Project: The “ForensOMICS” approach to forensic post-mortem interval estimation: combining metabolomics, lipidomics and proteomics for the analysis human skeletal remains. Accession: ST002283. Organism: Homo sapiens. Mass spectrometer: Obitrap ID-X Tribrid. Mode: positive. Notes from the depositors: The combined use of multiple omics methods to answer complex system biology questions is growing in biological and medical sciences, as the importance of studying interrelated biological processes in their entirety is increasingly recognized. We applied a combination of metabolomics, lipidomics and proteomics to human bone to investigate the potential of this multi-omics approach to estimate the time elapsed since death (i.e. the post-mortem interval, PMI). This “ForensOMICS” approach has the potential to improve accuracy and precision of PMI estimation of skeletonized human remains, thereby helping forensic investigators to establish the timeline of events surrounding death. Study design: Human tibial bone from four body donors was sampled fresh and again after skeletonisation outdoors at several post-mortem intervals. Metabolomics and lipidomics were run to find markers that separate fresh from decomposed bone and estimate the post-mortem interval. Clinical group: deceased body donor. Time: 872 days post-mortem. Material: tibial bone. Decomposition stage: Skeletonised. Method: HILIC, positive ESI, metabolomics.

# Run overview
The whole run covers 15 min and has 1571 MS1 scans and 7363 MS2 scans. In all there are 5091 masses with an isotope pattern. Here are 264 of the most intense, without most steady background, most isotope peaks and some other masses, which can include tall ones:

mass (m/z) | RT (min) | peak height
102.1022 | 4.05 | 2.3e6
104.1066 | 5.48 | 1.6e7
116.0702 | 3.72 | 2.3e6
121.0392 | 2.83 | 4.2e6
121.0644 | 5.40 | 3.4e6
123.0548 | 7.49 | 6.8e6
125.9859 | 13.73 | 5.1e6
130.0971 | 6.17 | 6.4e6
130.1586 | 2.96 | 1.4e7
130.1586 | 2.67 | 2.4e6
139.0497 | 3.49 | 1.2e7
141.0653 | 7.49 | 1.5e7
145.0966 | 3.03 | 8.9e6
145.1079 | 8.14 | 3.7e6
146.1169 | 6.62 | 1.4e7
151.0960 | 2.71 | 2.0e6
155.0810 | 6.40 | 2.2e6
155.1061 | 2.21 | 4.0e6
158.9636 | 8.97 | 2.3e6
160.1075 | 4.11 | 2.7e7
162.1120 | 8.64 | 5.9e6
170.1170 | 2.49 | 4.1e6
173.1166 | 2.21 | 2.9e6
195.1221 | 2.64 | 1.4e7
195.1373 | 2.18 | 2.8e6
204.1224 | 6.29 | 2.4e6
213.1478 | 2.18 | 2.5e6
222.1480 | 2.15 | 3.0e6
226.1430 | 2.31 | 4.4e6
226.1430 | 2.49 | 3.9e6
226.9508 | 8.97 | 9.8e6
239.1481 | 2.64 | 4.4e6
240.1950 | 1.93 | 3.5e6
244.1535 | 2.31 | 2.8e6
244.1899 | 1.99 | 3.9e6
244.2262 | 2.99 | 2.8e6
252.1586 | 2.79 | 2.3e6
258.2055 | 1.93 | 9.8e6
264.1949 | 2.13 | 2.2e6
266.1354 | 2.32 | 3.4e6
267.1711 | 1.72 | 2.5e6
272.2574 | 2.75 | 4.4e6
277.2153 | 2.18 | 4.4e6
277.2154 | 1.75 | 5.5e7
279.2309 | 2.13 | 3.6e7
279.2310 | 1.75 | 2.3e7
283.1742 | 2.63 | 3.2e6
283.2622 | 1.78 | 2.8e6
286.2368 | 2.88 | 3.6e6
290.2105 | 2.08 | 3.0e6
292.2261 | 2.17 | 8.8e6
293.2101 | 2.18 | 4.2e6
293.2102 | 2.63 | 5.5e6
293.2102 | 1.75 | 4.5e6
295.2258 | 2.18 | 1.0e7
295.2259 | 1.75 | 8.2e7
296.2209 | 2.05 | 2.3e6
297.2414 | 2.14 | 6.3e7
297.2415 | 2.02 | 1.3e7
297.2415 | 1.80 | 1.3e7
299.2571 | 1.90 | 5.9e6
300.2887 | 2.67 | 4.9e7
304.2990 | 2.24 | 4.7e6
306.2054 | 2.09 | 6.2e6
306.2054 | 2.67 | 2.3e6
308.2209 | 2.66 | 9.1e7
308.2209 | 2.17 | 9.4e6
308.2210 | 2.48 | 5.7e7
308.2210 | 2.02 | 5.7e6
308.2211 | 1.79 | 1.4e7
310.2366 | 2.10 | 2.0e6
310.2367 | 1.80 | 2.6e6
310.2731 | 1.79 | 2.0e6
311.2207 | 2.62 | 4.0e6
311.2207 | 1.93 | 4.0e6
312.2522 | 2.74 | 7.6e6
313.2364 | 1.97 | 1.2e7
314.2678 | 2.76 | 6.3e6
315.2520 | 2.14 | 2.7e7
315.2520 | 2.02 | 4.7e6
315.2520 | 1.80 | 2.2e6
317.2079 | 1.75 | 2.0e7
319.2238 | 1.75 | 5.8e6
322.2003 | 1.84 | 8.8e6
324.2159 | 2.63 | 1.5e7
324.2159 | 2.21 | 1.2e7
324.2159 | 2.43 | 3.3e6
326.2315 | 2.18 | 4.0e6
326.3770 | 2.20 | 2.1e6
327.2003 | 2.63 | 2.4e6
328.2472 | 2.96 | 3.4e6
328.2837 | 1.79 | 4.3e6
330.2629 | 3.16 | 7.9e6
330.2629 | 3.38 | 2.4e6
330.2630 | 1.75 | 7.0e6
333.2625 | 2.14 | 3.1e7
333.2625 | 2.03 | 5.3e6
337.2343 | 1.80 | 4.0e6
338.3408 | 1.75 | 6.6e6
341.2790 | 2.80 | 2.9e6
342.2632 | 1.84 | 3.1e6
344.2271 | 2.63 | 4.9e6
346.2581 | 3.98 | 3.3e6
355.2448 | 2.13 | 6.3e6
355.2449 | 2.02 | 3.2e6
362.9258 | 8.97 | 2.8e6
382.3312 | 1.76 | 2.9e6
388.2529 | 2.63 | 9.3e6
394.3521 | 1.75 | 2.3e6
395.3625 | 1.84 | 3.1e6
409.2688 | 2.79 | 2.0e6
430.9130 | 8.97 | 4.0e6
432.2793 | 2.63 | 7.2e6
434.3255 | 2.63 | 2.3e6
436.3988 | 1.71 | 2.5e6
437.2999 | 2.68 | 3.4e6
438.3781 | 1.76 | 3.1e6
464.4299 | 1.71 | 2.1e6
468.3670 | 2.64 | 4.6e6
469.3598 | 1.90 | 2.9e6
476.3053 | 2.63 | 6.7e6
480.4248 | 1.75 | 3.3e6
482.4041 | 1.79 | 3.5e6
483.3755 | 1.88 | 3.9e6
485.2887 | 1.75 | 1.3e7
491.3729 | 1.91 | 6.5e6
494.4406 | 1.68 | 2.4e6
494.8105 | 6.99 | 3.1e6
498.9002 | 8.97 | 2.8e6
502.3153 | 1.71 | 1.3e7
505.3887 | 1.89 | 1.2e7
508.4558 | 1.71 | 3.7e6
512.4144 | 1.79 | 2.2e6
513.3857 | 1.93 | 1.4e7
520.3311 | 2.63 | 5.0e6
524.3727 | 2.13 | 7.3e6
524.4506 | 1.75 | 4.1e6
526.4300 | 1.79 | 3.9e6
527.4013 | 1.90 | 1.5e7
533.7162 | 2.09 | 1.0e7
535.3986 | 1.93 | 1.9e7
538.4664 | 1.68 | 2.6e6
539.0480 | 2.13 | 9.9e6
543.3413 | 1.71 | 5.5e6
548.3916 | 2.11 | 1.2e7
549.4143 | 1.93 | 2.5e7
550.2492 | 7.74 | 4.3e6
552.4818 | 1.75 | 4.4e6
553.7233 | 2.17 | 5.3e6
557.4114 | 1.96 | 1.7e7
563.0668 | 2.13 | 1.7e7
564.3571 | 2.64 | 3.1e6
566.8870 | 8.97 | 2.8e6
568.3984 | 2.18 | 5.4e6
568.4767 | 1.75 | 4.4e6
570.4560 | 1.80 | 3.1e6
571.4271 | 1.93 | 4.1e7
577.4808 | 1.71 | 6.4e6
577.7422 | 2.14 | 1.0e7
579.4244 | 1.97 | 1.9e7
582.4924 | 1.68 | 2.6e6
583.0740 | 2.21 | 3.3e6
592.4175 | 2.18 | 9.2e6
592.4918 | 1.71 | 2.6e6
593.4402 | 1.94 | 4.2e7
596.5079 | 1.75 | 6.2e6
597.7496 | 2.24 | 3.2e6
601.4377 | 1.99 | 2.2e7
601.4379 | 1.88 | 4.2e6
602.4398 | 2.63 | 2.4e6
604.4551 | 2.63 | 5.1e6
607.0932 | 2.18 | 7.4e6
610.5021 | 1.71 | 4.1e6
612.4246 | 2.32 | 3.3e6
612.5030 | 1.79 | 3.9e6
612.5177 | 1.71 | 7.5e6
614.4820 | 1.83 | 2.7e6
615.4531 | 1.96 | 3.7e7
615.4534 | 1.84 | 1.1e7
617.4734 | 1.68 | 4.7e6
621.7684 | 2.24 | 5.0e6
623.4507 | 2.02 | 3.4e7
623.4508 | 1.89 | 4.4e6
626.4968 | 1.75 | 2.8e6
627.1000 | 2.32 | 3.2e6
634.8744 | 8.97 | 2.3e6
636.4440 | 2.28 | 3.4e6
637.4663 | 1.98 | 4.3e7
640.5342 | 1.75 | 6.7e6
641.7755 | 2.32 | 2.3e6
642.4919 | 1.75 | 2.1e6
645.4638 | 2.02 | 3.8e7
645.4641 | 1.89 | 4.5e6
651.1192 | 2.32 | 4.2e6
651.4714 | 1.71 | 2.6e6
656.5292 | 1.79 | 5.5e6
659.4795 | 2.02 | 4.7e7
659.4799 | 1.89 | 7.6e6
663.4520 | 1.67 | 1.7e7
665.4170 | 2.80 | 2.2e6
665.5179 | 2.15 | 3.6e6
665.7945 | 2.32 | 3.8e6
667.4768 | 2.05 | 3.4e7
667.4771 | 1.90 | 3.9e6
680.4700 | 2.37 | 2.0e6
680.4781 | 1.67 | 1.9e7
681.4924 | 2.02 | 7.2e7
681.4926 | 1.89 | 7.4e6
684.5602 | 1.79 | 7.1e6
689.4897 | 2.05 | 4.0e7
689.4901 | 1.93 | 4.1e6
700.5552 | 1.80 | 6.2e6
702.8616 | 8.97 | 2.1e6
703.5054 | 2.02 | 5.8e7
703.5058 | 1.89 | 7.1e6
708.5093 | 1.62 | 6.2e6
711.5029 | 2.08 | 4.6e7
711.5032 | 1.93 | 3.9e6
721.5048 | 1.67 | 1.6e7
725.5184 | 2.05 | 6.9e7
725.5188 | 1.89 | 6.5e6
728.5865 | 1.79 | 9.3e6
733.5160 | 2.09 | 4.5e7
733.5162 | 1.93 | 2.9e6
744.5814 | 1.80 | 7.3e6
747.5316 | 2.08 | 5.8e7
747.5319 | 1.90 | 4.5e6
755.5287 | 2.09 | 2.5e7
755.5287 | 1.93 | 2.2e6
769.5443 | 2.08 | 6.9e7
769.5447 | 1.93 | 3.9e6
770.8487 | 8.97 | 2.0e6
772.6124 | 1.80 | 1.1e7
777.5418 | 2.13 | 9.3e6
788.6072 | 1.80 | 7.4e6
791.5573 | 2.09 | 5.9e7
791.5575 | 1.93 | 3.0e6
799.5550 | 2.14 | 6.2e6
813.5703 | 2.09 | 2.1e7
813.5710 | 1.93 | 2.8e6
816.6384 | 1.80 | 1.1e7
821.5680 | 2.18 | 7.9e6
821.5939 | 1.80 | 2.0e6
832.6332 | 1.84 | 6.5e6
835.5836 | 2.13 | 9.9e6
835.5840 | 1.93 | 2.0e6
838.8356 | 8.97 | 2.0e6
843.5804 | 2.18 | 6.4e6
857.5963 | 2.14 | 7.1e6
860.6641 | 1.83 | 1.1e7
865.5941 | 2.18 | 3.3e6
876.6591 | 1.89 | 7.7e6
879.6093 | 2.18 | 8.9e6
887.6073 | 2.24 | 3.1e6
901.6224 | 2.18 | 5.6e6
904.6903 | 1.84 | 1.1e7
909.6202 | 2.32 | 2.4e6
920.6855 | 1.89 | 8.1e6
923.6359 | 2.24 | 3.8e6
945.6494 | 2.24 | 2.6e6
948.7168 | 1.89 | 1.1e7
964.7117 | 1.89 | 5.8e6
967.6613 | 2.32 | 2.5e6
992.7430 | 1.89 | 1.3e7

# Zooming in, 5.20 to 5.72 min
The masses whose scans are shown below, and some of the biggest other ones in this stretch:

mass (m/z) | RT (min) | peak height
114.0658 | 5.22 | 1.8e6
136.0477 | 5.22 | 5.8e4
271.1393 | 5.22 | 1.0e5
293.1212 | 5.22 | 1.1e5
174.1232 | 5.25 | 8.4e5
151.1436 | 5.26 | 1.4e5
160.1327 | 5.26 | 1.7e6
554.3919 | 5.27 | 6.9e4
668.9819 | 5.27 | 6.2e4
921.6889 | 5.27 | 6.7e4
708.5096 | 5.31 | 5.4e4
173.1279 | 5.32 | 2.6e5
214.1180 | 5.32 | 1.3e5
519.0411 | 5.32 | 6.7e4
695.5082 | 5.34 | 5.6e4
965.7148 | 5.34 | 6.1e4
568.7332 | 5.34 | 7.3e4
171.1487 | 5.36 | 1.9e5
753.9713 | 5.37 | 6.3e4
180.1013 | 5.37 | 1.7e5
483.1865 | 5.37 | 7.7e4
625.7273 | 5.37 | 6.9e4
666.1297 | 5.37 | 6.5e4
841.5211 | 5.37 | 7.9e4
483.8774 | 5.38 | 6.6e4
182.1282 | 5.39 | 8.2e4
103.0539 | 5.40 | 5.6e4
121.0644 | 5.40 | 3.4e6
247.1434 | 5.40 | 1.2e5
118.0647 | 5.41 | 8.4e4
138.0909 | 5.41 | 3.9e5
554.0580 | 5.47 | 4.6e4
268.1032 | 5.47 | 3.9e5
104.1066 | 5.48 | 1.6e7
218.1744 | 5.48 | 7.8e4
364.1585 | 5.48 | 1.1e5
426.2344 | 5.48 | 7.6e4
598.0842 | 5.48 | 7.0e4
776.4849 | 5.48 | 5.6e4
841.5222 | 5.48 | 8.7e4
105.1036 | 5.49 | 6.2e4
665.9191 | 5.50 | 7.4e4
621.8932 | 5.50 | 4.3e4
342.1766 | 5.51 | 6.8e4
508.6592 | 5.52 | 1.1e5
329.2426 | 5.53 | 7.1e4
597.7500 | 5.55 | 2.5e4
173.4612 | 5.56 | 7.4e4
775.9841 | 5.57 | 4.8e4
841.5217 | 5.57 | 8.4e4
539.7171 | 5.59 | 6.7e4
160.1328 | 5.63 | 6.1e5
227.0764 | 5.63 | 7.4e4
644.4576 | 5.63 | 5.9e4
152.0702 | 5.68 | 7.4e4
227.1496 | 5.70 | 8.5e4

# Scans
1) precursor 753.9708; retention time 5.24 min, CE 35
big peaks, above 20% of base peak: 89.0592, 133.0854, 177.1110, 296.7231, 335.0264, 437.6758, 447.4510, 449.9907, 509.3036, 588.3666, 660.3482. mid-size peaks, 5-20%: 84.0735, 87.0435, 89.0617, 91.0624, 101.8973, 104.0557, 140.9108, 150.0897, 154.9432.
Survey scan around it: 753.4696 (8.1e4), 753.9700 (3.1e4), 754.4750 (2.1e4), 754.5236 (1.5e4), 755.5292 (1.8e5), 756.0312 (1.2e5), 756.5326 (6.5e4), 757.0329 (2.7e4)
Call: Unassigned. The spectrum may be mixed.

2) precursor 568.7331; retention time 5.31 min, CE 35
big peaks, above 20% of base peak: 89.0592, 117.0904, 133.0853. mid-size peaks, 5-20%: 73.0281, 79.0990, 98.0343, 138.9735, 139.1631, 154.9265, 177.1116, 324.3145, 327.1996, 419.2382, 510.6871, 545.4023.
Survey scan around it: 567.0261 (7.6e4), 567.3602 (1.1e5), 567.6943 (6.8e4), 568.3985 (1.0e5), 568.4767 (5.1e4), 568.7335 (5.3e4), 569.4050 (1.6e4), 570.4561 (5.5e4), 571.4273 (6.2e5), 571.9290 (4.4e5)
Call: Unknown. The spectrum may be mixed.

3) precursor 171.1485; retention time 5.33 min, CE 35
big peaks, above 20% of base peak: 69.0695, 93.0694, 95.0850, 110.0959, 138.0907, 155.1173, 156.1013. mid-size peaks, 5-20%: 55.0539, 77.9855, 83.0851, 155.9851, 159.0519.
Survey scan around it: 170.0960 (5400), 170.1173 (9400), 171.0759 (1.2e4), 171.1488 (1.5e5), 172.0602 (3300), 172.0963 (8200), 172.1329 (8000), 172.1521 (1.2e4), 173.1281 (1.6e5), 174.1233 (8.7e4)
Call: Ion C9H19N2O+, likely [M+H]+ of C9H18N2O; structure open. Confidence 0.71.
Fragment ions: 55.0539 = C4H7+; 69.0695 = C5H9+; 83.0851 = C6H11+; 93.0694 = C7H9+; 95.0850 = C7H11+; 110.0959 = C7H12N+; 155.1173 = C8H15N2O+

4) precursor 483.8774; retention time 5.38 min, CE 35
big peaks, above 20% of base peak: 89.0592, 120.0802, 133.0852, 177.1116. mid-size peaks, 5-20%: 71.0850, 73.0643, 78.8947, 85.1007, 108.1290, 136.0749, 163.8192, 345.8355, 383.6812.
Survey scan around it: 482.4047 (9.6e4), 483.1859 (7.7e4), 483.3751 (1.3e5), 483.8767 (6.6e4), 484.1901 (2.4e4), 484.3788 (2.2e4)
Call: Unknown. The spectrum may be mixed.

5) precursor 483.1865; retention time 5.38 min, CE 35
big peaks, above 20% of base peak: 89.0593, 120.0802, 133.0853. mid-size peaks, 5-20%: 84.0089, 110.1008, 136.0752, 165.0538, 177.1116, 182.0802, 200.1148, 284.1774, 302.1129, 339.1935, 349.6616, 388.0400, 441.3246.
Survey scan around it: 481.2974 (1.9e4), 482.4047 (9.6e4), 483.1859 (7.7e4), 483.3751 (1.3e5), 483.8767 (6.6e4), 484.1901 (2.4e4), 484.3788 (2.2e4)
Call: Unknown. The spectrum may be mixed.

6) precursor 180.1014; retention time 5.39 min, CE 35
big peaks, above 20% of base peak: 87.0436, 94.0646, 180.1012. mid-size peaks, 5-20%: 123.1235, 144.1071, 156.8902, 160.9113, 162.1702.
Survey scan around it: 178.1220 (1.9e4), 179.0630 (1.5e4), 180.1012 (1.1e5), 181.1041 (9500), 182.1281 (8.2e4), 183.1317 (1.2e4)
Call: Ion C10H14NO2+, likely [M+H]+ of C10H13NO2; structure open. Confidence 0.70.
Fragment ions: 87.0436 = C4H7O2+; 94.0646 = C6H8N+; 180.1012 = precursor
Candidates for C10H14NO2 [M]+, with the chance of each: 2-(4-methylpyridin-1-ium-1-yl)ethyl acetate, CC(=O)OCC[n+]1ccc(C)cc1 12%; not listed 88%

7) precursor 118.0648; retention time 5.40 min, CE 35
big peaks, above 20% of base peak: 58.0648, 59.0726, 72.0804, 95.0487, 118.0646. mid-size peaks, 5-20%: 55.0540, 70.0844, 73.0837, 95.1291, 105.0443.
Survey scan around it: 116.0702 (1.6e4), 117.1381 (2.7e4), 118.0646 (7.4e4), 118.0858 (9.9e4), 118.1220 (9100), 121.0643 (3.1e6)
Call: Composition C8H8N+; not identified further. The spectrum may be mixed.

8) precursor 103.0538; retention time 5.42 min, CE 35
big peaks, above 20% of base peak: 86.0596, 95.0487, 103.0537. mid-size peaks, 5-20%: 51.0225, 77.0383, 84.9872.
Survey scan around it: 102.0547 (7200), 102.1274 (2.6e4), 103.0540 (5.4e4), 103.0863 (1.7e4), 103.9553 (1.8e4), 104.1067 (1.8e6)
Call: Composition C8H7+; not identified further. Possibly formed in the source. Some main peaks are unassigned, so the spectrum may be mixed.

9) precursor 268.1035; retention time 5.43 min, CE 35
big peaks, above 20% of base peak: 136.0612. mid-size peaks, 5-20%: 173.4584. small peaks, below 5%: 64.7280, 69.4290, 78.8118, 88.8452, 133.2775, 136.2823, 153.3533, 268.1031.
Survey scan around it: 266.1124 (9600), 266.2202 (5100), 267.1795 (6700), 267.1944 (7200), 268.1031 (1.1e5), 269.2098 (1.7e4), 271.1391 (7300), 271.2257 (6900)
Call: [M+H]+ of C10H13N5O4; a weak lead is Adenosine, Nc1ncnc2c1ncn2C1OC(CO)C(O)C1O or something close to it. This scan alone may not settle the call. Confidence 0.53.
Fragment ions: 136.0612 = C5H6N5+; 268.1031 = precursor
Candidates for C10H13N5O4 [M+H]+, with the chance of each: Adenosine, Nc1ncnc2c1ncn2C1OC(CO)C(O)C1O 27%; 2-(6-aminopurin-9-yl)oxane-3,4,5-triol, Nc1ncnc2c1ncn2C1OCC(O)C(O)C1O 7%; not listed 66%

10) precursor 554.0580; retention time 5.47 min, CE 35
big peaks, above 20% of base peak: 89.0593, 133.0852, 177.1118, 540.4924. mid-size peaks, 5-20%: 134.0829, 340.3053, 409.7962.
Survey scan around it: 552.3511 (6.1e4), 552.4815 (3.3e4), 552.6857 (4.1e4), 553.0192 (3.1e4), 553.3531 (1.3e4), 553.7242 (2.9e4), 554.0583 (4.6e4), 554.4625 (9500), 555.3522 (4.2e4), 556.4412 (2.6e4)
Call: No confident match or formula.

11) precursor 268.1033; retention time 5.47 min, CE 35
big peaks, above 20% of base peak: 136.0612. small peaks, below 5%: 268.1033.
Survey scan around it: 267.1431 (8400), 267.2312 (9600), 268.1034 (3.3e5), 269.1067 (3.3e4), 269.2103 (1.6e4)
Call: [M+H]+ of C10H13N5O4; a weak lead is Adenosine, Nc1ncnc2c1ncn2C1OC(CO)C(O)C1O or something close to it. Confidence 0.60.
Fragment ions: 136.0612 = C5H6N5+; 268.1033 = precursor
Candidates for C10H13N5O4 [M+H]+, with the chance of each: Adenosine, Nc1ncnc2c1ncn2C1OC(CO)C(O)C1O 30%; not listed 70%

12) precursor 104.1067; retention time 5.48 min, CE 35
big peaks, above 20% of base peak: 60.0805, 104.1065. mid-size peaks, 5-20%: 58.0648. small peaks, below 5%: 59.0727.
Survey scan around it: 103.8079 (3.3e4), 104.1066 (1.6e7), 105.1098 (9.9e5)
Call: [M]+ of C5H14NO; a weak lead is Choline, C[N+](C)(C)CCO or something close to it. Confidence 0.62. Class: Organonitrogen compounds.
Fragment ions: 58.0648 = C3H8N+; 60.0805 = C3H10N+; 104.1065 = precursor
Candidates for C5H14NO [M]+, with the chance of each: Choline, C[N+](C)(C)CCO 47%; not listed 53%

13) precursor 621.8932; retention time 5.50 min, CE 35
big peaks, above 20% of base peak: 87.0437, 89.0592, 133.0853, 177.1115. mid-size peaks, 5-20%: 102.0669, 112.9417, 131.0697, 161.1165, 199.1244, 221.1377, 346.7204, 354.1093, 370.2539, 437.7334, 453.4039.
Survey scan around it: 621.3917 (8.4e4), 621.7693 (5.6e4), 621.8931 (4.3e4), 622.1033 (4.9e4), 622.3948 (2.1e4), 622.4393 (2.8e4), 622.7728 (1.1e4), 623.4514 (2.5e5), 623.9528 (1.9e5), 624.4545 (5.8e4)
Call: No annotation. The spectrum may be mixed.

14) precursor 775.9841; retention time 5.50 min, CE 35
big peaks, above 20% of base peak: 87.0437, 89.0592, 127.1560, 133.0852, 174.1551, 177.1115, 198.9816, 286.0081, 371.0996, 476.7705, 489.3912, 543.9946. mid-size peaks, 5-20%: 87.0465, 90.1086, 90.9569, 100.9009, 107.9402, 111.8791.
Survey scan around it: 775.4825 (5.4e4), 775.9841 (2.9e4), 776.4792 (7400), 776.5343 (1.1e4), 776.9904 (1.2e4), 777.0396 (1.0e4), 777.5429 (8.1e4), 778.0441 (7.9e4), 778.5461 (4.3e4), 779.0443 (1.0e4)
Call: No confident match or formula. The spectrum may be mixed.

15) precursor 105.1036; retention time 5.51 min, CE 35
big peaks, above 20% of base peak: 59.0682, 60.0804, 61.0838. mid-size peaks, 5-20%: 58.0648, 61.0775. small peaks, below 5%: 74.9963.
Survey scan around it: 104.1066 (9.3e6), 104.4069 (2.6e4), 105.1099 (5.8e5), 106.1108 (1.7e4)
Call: No confident match or formula. The spectrum may be mixed.

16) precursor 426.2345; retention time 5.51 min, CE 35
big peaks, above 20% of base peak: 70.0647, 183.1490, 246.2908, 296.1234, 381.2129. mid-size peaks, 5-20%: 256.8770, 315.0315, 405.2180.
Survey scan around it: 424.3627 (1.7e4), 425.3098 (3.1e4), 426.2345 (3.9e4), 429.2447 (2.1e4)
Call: Losses from the precursor: CH3NO to 381.2129.

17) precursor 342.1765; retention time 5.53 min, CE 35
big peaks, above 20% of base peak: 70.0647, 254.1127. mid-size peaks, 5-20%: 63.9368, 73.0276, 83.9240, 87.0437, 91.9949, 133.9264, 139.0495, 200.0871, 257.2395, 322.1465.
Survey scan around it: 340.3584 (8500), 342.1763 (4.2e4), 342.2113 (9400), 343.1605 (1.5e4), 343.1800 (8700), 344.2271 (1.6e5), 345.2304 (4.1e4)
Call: Unassigned.

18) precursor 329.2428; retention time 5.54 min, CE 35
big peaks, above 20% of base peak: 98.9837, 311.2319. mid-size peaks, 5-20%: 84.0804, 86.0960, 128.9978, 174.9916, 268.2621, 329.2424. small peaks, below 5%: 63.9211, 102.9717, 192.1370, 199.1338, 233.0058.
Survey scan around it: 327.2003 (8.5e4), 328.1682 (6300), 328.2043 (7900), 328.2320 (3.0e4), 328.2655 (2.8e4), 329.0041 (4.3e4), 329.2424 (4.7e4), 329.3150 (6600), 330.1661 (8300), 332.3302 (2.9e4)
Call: No confident match or formula. The spectrum may be mixed.

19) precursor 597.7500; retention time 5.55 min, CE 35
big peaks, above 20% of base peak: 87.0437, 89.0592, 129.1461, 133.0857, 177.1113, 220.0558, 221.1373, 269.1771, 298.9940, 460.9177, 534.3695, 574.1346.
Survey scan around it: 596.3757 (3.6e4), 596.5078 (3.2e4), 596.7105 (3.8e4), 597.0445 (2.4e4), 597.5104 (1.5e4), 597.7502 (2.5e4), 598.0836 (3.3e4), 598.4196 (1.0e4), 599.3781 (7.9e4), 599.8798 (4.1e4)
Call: Unassigned. The spectrum may be mixed.

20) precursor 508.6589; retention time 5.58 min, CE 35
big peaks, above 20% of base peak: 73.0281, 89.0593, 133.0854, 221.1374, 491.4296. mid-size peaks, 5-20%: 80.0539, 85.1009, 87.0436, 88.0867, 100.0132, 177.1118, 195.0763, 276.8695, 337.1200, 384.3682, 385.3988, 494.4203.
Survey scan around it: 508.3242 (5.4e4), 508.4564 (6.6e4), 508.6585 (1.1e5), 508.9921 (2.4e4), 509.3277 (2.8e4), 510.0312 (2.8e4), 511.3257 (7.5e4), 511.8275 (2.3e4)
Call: No annotation. The spectrum may be mixed.

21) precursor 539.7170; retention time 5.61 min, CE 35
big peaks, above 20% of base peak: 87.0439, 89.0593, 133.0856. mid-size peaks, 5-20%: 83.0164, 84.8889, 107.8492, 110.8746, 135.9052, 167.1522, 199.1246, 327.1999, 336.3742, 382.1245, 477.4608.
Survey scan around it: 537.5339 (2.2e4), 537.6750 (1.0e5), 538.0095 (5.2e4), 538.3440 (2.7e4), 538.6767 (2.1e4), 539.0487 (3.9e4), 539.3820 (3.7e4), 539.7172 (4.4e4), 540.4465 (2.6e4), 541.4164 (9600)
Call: Unassigned.

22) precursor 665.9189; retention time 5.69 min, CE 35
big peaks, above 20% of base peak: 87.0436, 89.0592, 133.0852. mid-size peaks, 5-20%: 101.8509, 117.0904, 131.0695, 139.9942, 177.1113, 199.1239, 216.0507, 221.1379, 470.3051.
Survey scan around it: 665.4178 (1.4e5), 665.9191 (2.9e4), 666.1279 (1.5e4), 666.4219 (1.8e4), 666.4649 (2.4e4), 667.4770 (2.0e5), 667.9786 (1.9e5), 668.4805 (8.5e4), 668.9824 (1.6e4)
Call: Not annotated. The spectrum may be mixed.

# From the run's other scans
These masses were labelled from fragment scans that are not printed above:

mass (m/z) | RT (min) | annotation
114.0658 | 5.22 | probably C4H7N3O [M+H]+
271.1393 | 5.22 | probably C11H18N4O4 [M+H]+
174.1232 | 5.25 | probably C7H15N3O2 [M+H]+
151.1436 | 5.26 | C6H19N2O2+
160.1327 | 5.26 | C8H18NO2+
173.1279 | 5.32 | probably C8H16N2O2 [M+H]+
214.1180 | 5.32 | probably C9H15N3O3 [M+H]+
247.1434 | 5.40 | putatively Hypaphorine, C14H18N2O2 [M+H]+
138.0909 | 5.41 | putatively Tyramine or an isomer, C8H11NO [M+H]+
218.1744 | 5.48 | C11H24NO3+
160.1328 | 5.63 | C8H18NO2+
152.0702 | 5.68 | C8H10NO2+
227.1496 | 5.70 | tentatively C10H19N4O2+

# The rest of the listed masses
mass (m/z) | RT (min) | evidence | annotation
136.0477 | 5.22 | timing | probably [M+Na]+ of the molecule that gives 114.0658 (C4H7N3O)
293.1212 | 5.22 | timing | probably [M+Na]+ of the molecule that gives 271.1393 (C11H18N4O4)
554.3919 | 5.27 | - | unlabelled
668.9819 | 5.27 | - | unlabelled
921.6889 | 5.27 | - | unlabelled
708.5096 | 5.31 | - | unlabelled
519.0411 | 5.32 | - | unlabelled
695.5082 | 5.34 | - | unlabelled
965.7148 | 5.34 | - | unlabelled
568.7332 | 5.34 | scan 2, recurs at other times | unlabelled (perhaps background, or a peak's tail)
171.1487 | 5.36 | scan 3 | probably C9H18N2O [M+H]+
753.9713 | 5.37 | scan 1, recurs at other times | unlabelled (perhaps background, or a peak's tail)
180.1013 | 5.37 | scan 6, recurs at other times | probably C10H13NO2 [M+H]+ (perhaps background, or a peak's tail)
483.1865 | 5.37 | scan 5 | unlabelled
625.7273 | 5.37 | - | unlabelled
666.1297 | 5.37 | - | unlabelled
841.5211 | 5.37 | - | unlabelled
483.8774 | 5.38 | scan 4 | unlabelled
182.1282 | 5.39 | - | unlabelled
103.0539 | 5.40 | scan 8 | probably C8H7+ (the spectrum may be mixed)
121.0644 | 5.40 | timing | probably [M+H-NH3]+ of the molecule that gives 138.0909 (putatively Tyramine or an isomer)
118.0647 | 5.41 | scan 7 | probably C8H8N+ (the spectrum may be mixed)
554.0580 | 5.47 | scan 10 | unlabelled
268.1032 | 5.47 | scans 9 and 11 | tentatively Adenosine or an isomer, C10H13N5O4 [M+H]+
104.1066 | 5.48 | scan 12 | tentatively Choline or an isomer, C5H14NO [M]+
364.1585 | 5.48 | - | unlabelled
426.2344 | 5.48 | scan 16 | unlabelled
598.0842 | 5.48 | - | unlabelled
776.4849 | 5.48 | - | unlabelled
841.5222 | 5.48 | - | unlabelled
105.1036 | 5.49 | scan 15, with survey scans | probably an isotope peak of 104.1066
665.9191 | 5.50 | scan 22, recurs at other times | unlabelled (perhaps background, or a peak's tail)
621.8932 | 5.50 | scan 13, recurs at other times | unlabelled (perhaps background, or a peak's tail)
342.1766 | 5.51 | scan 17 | unlabelled
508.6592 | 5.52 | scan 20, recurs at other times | unlabelled (perhaps background, or a peak's tail)
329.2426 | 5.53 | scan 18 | unlabelled
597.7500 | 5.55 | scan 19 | unlabelled
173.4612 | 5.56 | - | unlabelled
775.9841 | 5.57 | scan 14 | unlabelled
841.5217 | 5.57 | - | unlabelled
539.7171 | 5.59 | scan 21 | unlabelled
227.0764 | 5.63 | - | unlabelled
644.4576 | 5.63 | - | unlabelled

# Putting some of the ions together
- At 5.22 min, 2 masses probably come from one molecule, C4H7N3O: 114.0658 [M+H]+ and 136.0477 [M+Na]+.
- At 5.22 min, 2 masses probably come from one molecule, C11H18N4O4: 271.1393 [M+H]+ and 293.1212 [M+Na]+.
- At 5.41 min, 2 masses probably come from one molecule, putatively Tyramine or an isomer (C8H11NO): 138.0909 [M+H]+ and 121.0644 [M+H-NH3]+.